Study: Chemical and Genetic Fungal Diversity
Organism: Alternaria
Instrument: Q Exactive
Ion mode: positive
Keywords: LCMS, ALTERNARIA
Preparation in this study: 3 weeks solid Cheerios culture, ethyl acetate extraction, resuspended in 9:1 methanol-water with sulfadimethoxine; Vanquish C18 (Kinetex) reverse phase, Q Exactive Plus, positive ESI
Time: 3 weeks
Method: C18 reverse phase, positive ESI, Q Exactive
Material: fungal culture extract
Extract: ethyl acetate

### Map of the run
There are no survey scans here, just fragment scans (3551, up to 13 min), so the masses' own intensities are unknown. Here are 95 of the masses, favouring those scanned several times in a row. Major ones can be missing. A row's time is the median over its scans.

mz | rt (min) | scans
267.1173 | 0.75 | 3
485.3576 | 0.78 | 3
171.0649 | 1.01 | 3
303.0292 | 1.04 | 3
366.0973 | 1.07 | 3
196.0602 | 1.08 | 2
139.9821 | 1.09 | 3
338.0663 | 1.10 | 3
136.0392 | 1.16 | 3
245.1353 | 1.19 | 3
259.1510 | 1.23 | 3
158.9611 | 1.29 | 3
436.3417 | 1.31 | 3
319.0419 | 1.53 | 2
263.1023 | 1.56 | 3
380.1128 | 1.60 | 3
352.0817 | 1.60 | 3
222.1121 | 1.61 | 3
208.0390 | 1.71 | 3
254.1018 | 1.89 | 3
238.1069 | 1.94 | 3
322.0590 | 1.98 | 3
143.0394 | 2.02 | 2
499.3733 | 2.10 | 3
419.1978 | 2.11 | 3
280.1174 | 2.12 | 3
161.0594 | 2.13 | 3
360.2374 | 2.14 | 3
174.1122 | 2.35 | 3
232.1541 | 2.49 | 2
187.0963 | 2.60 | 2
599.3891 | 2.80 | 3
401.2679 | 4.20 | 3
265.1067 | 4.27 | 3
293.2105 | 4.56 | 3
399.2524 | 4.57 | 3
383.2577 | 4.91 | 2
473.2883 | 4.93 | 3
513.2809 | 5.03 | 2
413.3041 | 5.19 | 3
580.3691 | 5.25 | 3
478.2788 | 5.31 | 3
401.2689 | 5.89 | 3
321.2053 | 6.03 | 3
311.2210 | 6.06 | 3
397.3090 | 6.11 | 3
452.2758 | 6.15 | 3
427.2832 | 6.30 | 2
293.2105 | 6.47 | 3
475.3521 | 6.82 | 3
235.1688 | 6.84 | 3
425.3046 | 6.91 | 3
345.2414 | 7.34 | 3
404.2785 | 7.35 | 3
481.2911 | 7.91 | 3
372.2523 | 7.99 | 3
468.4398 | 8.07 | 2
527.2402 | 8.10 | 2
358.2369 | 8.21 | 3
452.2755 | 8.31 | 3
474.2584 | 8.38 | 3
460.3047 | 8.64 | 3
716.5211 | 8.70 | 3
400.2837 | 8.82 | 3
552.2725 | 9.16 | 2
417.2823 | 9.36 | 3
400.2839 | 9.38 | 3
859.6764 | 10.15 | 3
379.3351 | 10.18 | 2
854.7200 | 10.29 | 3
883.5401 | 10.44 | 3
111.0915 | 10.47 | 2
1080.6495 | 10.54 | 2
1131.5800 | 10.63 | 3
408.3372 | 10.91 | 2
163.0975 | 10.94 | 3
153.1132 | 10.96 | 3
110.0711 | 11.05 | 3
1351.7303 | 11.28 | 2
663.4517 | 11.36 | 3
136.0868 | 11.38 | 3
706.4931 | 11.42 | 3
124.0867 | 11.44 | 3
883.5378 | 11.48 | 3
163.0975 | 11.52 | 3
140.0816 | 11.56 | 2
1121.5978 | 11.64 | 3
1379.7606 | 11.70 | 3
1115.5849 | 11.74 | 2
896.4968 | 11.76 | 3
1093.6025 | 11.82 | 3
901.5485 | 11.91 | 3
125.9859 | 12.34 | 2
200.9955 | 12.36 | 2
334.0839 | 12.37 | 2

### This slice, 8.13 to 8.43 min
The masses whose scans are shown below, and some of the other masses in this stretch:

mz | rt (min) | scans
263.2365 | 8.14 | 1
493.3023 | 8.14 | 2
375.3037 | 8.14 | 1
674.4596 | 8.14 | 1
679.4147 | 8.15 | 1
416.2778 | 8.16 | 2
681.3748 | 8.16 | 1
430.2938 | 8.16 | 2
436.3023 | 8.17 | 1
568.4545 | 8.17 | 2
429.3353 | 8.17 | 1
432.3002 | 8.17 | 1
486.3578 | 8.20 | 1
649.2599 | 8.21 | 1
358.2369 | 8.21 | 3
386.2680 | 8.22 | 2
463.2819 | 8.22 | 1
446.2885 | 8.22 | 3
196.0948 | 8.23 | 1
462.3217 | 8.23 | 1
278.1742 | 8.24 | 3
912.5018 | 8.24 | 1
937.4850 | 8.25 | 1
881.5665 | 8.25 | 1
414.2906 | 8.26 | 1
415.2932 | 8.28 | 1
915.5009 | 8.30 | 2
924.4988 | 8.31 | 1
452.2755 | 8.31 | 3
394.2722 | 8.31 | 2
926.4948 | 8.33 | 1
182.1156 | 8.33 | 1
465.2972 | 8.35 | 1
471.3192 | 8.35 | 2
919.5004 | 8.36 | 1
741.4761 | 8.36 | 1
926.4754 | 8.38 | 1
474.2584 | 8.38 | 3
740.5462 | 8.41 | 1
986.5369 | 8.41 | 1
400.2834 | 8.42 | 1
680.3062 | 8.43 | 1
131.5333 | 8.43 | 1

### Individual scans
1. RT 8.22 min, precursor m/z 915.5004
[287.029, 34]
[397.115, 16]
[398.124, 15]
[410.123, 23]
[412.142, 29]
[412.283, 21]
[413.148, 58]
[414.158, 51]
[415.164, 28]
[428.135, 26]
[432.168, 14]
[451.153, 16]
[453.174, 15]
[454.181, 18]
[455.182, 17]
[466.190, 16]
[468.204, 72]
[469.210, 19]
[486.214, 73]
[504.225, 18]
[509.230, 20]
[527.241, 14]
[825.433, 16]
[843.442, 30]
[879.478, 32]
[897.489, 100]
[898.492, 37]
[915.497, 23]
Mass differences fit H2O to 897.489, 2 H2O to 879.478.

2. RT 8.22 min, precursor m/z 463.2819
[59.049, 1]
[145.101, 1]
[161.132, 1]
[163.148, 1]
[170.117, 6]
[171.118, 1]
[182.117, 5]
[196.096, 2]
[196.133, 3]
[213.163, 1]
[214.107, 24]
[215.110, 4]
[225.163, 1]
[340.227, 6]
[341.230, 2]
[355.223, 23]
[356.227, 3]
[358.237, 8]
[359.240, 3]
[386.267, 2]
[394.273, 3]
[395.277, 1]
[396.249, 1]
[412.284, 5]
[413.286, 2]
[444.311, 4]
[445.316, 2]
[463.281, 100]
Tentative composition C28H40NaO4+. This scan alone may not settle the call.

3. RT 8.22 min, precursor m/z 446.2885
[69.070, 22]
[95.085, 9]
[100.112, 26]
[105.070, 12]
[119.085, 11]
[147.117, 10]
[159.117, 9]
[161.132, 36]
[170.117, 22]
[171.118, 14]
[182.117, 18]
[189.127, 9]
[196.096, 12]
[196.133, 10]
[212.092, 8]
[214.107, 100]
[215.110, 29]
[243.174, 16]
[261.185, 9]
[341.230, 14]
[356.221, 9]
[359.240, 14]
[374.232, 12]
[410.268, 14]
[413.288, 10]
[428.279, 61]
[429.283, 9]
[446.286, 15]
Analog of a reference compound (CCC(C)c1c(O)c(C(=O)C2C3C(C)CC(C)CC3C=CC2C2(C)OC2C)c(O)n1C); mass difference +15.9949, +O. Formula C26H39NO5, [M+H]+. Treat the relationship as a lead only.
Peak assignments: 69.070 = C5H9+; 95.085 = C7H11+; 100.112 = C6H14N+; 105.070 = C8H9+; 119.085 = C9H11+; 147.117 = C11H15+; 159.117 = C12H15+; 161.132 = C12H17+; 170.117 = C9H16NO2+; 182.117 = C10H16NO2+; 189.127 = C13H17O+; 196.096 = C10H14NO3+; 196.133 = C11H18NO2+; 212.092 = C10H14NO4+; 214.107 = C10H16NO4+; 243.174 = C17H23O+; 261.185 = C17H25O2+ loss of C9H15NO3; 356.221 = C22H30NO3+ loss of C4H10O2; 374.232 = C22H32NO4+ loss of C4H8O; 410.268 = C26H36NO3+ loss of 2 H2O; 428.279 = C26H38NO4+ loss of H2O; 446.286 = C26H40NO5+ (precursor)

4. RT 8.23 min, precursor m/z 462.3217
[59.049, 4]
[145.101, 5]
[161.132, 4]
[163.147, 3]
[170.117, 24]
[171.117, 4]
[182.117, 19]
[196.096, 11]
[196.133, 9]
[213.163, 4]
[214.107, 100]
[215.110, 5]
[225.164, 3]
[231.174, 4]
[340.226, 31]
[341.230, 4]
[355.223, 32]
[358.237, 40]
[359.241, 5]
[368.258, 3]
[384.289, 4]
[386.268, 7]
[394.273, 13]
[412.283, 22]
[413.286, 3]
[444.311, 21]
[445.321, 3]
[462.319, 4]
Ion C27H44NO5+, likely [M+H]+ of C27H43NO5; structure open.
Peak assignments: 59.049 = C3H7O+; 145.101 = C11H13+; 161.132 = C12H17+; 170.117 = C9H16NO2+; 171.117 = C13H15+; 182.117 = C10H16NO2+; 196.096 = C10H14NO3+; 196.133 = C11H18NO2+; 214.107 = C10H16NO4+; 231.174 = C16H23O+; 358.237 = C22H32NO3+ loss of C5H12O2; 386.268 = C24H36NO3+ loss of C3H8O2; 394.273 = C26H36NO2+; 412.283 = C26H38NO3+; 444.311 = C27H42NO4+ loss of H2O; 462.319 = C27H44NO5+ (precursor)

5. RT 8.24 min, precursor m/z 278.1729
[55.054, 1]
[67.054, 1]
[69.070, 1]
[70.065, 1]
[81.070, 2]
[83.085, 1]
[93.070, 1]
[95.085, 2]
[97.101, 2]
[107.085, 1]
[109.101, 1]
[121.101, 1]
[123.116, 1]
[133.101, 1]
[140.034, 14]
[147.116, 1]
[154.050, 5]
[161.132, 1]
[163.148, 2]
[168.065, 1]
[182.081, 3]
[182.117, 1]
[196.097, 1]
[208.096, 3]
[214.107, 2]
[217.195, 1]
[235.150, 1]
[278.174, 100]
Ion C16H24NO3+, likely [M+H]+ of C16H23NO3; structure open.
Peak assignments: 55.054 = C4H7+; 67.054 = C5H7+; 69.070 = C5H9+; 70.065 = C4H8N+; 81.070 = C6H9+ loss of C10H15NO3; 83.085 = C6H11+ loss of C10H13NO3; 93.070 = C7H9+ loss of C9H15NO3; 95.085 = C7H11+ loss of C9H13NO3; 97.101 = C7H13+ loss of C9H11NO3; 107.085 = C8H11+ loss of C8H13NO3; 109.101 = C8H13+ loss of C8H11NO3; 121.101 = C9H13+ loss of C7H11NO3; 123.116 = C9H15+ loss of C7H9NO3; 133.101 = C10H13+ loss of C6H11NO3; 140.034 = C6H6NO3+ loss of C10H18; 147.116 = C11H15+ loss of C5H9NO3; 154.050 = C7H8NO3+ loss of C9H16; 161.132 = C12H17+ loss of C4H7NO3; 163.148 = C12H19+ loss of C4H5NO3; 168.065 = C8H10NO3+ loss of C8H14; 182.081 = C9H12NO3+ loss of C7H12; 182.117 = C10H16NO2+ loss of C6H8O; 196.097 = C10H14NO3+ loss of C6H10; 208.096 = C11H14NO3+ loss of C5H10; 278.174 = C16H24NO3+ (precursor)
Ranked candidates for C16H23NO3 [M+H]+: 33% Cordypyridone B, C=CC1(C)CC(C)CC(C)C1c1c(O)ccn(O)c1=O; 16% CC1CC(C)C2c3c(ccn(O)c3=O)OC(C)C2(C)C1; 12% C=CCC1CC(C)CC(C)C1c1c(O)ccn(O)c1=O; 10% Hypocrellutin A, CC1CC(C)C2c3c(ccn(O)c3=O)OC(C)(C1)C2C; 29% none of these

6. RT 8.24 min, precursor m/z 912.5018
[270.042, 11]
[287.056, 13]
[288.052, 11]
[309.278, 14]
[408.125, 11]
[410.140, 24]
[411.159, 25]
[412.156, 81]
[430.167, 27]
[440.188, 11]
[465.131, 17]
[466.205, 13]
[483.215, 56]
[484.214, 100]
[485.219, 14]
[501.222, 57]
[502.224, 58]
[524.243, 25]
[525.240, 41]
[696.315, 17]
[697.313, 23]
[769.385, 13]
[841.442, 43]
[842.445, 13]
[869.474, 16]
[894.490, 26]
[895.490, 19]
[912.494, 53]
Mass differences fit H2O to 894.490.

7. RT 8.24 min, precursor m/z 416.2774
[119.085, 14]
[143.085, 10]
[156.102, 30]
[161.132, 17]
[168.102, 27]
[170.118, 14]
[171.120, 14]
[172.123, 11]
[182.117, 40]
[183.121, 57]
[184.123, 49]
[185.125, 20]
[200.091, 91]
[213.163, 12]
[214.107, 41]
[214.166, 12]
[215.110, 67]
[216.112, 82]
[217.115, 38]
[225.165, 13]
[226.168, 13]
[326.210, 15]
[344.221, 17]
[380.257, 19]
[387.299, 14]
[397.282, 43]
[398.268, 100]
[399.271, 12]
Ion C25H38NO4+, likely [M+H]+ of C25H37NO4; structure open.
Peak assignments: 119.085 = C9H11+; 143.085 = C11H11+; 156.102 = C8H14NO2+; 161.132 = C12H17+; 168.102 = C9H14NO2+; 170.118 = C9H16NO2+; 182.117 = C10H16NO2+; 200.091 = C9H14NO4+; 213.163 = C16H21+; 214.107 = C10H16NO4+; 326.210 = C21H28NO2+ loss of C4H10O2; 344.221 = C21H30NO3+ loss of C4H8O; 380.257 = C25H34NO2+ loss of 2 H2O; 398.268 = C25H36NO3+ loss of H2O
Ranked candidates for C25H37NO4 [M+H]+: 35% CC1CC(C)C2C(C=CC(C3(C)OC3C)C2C(=O)C2=C(O)C(C(C)C)N(C)C2=O)C1; 65% none of these

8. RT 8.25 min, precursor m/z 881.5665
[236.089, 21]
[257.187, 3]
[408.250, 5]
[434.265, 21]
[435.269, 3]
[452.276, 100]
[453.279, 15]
[2M+Na]+ of C26H39NO4; a weak lead is Antibiotic PF 1052, CCC(C)C1C(=O)C(=C(O)C2C3C(C)CC(C)CC3C=CC2C2(C)OC2C)C(=O)N1C or something close to it. Another ion of the same compound would help confirm this.
Peak assignments: 236.089 = C10H15NNaO4+; 408.250 = C24H35NNaO3+; 434.265 = C26H37NNaO3+; 452.276 = C26H39NNaO4+

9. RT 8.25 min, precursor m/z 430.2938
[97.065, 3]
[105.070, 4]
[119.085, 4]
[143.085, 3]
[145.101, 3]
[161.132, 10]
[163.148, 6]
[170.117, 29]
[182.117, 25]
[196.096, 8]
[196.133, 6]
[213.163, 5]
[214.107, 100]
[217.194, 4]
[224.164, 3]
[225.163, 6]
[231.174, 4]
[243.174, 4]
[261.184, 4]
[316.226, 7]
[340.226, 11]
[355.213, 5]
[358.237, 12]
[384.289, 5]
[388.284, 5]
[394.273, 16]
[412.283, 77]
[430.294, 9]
Level 2: C26H39NO4 | [M+H]+ | CCC(C)c1c(O)c(C(=O)C2C3C(C)CC(C)CC3C=CC2C2(C)OC2C)c(O)n1C Regioisomers cannot be ruled out by MS2.
Peak assignments: 97.065 = C6H9O+; 105.070 = C8H9+; 119.085 = C9H11+; 143.085 = C11H11+; 145.101 = C11H13+; 161.132 = C12H17+; 163.148 = C12H19+; 170.117 = C9H16NO2+ from *c1c(O)c(C(C)CC)n(C)c1O; 182.117 = C10H16NO2+; 196.096 = C10H14NO3+ from *C(=O)c1c(O)c(C(C)CC)n(C)c1O; 196.133 = C11H18NO2+; 213.163 = C16H21+; 214.107 = C10H16NO4+; 217.194 = C16H25+; 224.164 = C13H22NO2+; 225.163 = C17H21+; 231.174 = C16H23O+ loss of C10H17NO3; 243.174 = C17H23O+ loss of C9H17NO3; 261.184 = C17H25O2+ from *C(=O)C1C2C(C)CC(C)CC2C=CC1C1(C)OC1C; 316.226 = C20H30NO2+ loss of C6H10O2; 340.226 = C22H30NO2+ loss of C4H10O2; 358.237 = C22H32NO3+ from *C1C=CC2CC(C)CC(C)C2C1C(=O)c1c(O)c(C(C)CC)n(C)c1O; 384.289 = C25H38NO2+ loss of CH2O2; 388.284 = C24H38NO3+ loss of C2H2O; 394.273 = C26H36NO2+ loss of 2 H2O; 412.283 = C26H38NO3+ loss of H2O; 430.294 = C26H40NO4+ (precursor)

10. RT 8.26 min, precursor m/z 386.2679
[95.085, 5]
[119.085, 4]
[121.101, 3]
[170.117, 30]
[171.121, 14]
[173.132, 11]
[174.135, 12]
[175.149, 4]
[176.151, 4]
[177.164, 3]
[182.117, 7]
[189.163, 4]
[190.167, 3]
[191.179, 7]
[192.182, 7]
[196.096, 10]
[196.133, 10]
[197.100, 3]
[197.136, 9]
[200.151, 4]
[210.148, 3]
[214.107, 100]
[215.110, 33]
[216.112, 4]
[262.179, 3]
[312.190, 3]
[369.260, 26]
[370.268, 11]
Composition C24H36NO3+; not identified further. This scan alone may not settle the call. Much of the strong signal is not assigned to this ion.

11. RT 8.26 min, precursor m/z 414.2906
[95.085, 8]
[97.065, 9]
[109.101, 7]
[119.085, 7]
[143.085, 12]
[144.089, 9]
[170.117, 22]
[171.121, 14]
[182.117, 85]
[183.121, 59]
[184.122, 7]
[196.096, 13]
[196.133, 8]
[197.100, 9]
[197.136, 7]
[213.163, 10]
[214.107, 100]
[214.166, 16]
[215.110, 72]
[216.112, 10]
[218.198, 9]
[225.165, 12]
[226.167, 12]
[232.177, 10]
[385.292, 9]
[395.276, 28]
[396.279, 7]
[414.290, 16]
Tentative composition C26H38NO3+. The selected precursor is its M+2 isotope peak.

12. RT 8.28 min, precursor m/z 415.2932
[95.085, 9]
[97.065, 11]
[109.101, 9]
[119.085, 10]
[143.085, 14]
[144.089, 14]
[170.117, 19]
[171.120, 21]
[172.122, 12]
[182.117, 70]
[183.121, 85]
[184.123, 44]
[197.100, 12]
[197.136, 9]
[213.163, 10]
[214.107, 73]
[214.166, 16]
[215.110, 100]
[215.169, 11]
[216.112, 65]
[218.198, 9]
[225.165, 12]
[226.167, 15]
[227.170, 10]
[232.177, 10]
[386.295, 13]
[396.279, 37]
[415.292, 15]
Low-mass fragments fit 170.117 C9H16NO2+, 143.085 C11H11+, 119.085 C9H11+, 109.101 C8H13+, 97.065 C6H9O+, 95.085 C7H11+.

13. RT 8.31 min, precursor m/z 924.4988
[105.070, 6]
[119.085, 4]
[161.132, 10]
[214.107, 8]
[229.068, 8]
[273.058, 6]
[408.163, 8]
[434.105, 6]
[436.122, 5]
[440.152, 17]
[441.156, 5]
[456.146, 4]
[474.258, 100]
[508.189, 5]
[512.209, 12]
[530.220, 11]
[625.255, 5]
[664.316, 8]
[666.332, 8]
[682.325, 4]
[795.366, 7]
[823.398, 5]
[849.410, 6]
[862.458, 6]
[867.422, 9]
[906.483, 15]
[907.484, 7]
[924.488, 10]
Low-mass fragments fit 161.132 C12H17+, 105.070 C8H9+.

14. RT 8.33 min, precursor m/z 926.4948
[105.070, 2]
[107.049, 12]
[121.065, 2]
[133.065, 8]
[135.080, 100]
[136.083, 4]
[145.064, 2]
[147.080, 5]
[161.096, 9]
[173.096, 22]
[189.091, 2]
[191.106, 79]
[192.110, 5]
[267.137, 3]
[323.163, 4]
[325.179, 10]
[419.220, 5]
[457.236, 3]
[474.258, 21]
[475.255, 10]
Low-mass fragments fit 135.080 C9H11O+, 107.049 C7H7O+.

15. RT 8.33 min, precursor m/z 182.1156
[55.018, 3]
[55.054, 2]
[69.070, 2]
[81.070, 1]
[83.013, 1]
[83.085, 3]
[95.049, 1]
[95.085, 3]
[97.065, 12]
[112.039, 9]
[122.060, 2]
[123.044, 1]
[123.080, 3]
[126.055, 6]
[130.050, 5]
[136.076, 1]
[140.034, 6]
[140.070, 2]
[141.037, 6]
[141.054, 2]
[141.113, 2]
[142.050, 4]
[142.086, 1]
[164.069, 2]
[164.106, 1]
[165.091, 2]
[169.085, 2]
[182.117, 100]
Ion C10H16NO2+, likely [M+H]+ of C10H15NO2; structure open.
Peak assignments: 55.018 = C3H3O+ loss of C7H13NO; 55.054 = C4H7+ loss of C6H9NO2; 69.070 = C5H9+ loss of C5H7NO2; 81.070 = C6H9+ loss of C4H7NO2; 83.013 = C4H3O2+ loss of C6H13N; 83.085 = C6H11+ loss of C4H5NO2; 95.049 = C6H7O+ loss of C4H9NO; 95.085 = C7H11+ loss of C3H5NO2; 97.065 = C6H9O+ loss of C4H7NO; 112.039 = C5H6NO2+ loss of C5H10; 122.060 = C7H8NO+ loss of C3H8O; 123.044 = C7H7O2+ loss of C3H9N; 123.080 = C8H11O+ loss of C2H5NO; 126.055 = C6H8NO2+ loss of C4H8; 136.076 = C8H10NO+ loss of C2H6O; 140.070 = C7H10NO2+ loss of C3H6; 142.086 = C7H12NO2+ loss of C3H4; 164.106 = C10H14NO+ loss of H2O; 165.091 = C10H13O2+ loss of NH3; 182.117 = C10H16NO2+ (precursor)

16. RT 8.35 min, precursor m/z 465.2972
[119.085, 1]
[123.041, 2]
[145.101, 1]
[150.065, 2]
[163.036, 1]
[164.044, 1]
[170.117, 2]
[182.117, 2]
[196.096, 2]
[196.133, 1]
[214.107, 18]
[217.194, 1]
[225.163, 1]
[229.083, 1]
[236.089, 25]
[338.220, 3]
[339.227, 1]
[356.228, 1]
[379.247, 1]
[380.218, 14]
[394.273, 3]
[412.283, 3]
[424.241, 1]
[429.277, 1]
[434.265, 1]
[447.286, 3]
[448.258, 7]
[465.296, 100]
Tentative composition C28H42NaO4+. Another ion of the same compound would help confirm this.

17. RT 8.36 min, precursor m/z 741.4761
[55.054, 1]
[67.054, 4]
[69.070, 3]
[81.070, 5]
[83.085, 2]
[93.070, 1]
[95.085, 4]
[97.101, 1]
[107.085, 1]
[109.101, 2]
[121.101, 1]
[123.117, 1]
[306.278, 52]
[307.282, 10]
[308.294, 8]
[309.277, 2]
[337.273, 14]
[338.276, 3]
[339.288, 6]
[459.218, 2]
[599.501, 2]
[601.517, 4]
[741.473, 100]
Tentative composition C38H70NaO12+. Another ion of the same compound would help confirm this.

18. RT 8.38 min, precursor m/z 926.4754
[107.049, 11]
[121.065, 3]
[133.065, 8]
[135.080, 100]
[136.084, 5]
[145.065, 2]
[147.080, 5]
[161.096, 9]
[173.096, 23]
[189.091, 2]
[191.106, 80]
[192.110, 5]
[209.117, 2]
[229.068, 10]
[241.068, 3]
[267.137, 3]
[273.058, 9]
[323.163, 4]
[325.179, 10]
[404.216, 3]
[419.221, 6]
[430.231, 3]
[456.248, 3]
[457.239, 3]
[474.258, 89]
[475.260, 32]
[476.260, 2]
Low-mass fragments fit 135.080 C9H11O+, 107.049 C7H7O+.

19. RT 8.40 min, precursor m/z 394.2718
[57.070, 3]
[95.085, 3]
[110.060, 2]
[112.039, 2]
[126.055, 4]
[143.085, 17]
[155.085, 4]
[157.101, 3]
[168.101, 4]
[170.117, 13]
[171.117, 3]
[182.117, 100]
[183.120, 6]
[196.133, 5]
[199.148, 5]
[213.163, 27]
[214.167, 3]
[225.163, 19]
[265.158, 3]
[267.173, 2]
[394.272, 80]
Tentative composition C26H36NO2+.
Peak assignments: 143.085 = C11H11+; 168.101 = C9H14NO2+; 170.117 = C9H16NO2+; 182.117 = C10H16NO2+; 196.133 = C11H18NO2+ loss of C15H18; 199.148 = C15H19+ loss of C11H17NO2; 213.163 = C16H21+ loss of C10H15NO2; 225.163 = C17H21+ loss of C9H15NO2; 394.272 = C26H36NO2+ (precursor)

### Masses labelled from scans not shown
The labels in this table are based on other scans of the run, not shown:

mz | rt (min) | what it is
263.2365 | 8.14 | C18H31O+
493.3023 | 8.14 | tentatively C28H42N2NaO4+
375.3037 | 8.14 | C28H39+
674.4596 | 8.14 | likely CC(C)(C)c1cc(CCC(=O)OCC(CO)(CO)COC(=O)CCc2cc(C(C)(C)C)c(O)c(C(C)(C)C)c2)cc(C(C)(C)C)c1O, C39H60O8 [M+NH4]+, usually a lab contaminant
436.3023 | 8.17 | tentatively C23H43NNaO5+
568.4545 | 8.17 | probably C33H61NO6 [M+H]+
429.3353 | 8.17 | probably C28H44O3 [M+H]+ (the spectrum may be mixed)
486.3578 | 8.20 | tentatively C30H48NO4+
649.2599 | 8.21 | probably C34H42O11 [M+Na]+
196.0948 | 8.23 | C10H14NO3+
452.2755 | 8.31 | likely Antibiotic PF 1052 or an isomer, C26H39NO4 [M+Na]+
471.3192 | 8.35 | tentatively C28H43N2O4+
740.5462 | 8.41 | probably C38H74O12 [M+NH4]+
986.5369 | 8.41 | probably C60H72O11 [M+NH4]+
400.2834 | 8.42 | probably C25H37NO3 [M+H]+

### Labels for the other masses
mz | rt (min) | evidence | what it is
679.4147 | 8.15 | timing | probably [M+Na]+ of the molecule that gives 674.4596 (C39H60O8), usually a lab contaminant
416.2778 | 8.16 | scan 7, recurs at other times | probably C25H37NO4 [M+H]+ (perhaps background, or a peak's tail)
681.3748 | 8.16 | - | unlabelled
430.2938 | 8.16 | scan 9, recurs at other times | putatively CCC(C)c1c(O)c(C(=O)C2C3C(C)CC(C)CC3C=CC2C2(C)OC2C)c(O)n1C, C26H39NO4 [M+H]+ (perhaps background, or a peak's tail)
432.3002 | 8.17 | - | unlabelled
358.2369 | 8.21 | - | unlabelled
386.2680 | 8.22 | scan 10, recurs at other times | probably C24H36NO3+ (the spectrum may be mixed) (perhaps background, or a peak's tail)
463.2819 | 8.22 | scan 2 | tentatively C28H40NaO4+
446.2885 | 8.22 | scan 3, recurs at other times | probably C26H39NO5 [M+H]+ (perhaps background, or a peak's tail)
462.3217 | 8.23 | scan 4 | probably C27H43NO5 [M+H]+
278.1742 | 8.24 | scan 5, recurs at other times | probably C16H23NO3 [M+H]+ (perhaps background, or a peak's tail)
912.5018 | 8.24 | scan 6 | unlabelled
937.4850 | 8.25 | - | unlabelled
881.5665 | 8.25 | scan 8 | tentatively Antibiotic PF 1052 or an isomer, C26H39NO4 [2M+Na]+
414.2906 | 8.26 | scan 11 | perhaps an isotope peak of C26H38NO3+
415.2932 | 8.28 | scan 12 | unlabelled
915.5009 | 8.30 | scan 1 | unlabelled
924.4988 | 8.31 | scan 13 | unlabelled
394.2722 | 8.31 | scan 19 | tentatively C26H36NO2+
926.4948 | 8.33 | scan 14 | unlabelled
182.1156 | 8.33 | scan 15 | probably C10H15NO2 [M+H]+
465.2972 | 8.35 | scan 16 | tentatively C28H42NaO4+
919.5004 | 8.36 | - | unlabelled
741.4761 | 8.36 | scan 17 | tentatively C38H70NaO12+
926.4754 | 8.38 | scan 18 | unlabelled
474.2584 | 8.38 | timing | probably [M+2Na-H]+ of the molecule that gives 452.2755 (likely Antibiotic PF 1052 or an isomer)
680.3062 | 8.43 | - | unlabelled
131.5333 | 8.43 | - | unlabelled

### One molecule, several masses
- At 8.14 min, 2 masses probably come from one molecule, likely CC(C)(C)c1cc(CCC(=O)OCC(CO)(CO)COC(=O)CCc2cc(C(C)(C)C)c(O)c(C(C)(C)C)c2)cc(C(C)(C)C)c1O (C39H60O8), usually a lab contaminant: 674.4596 [M+NH4]+ and 679.4147 [M+Na]+.
- At 8.31 min, 2 masses probably come from one molecule, likely Antibiotic PF 1052 or an isomer (C26H39NO4): 452.2755 [M+Na]+ and 474.2584 [M+2Na-H]+.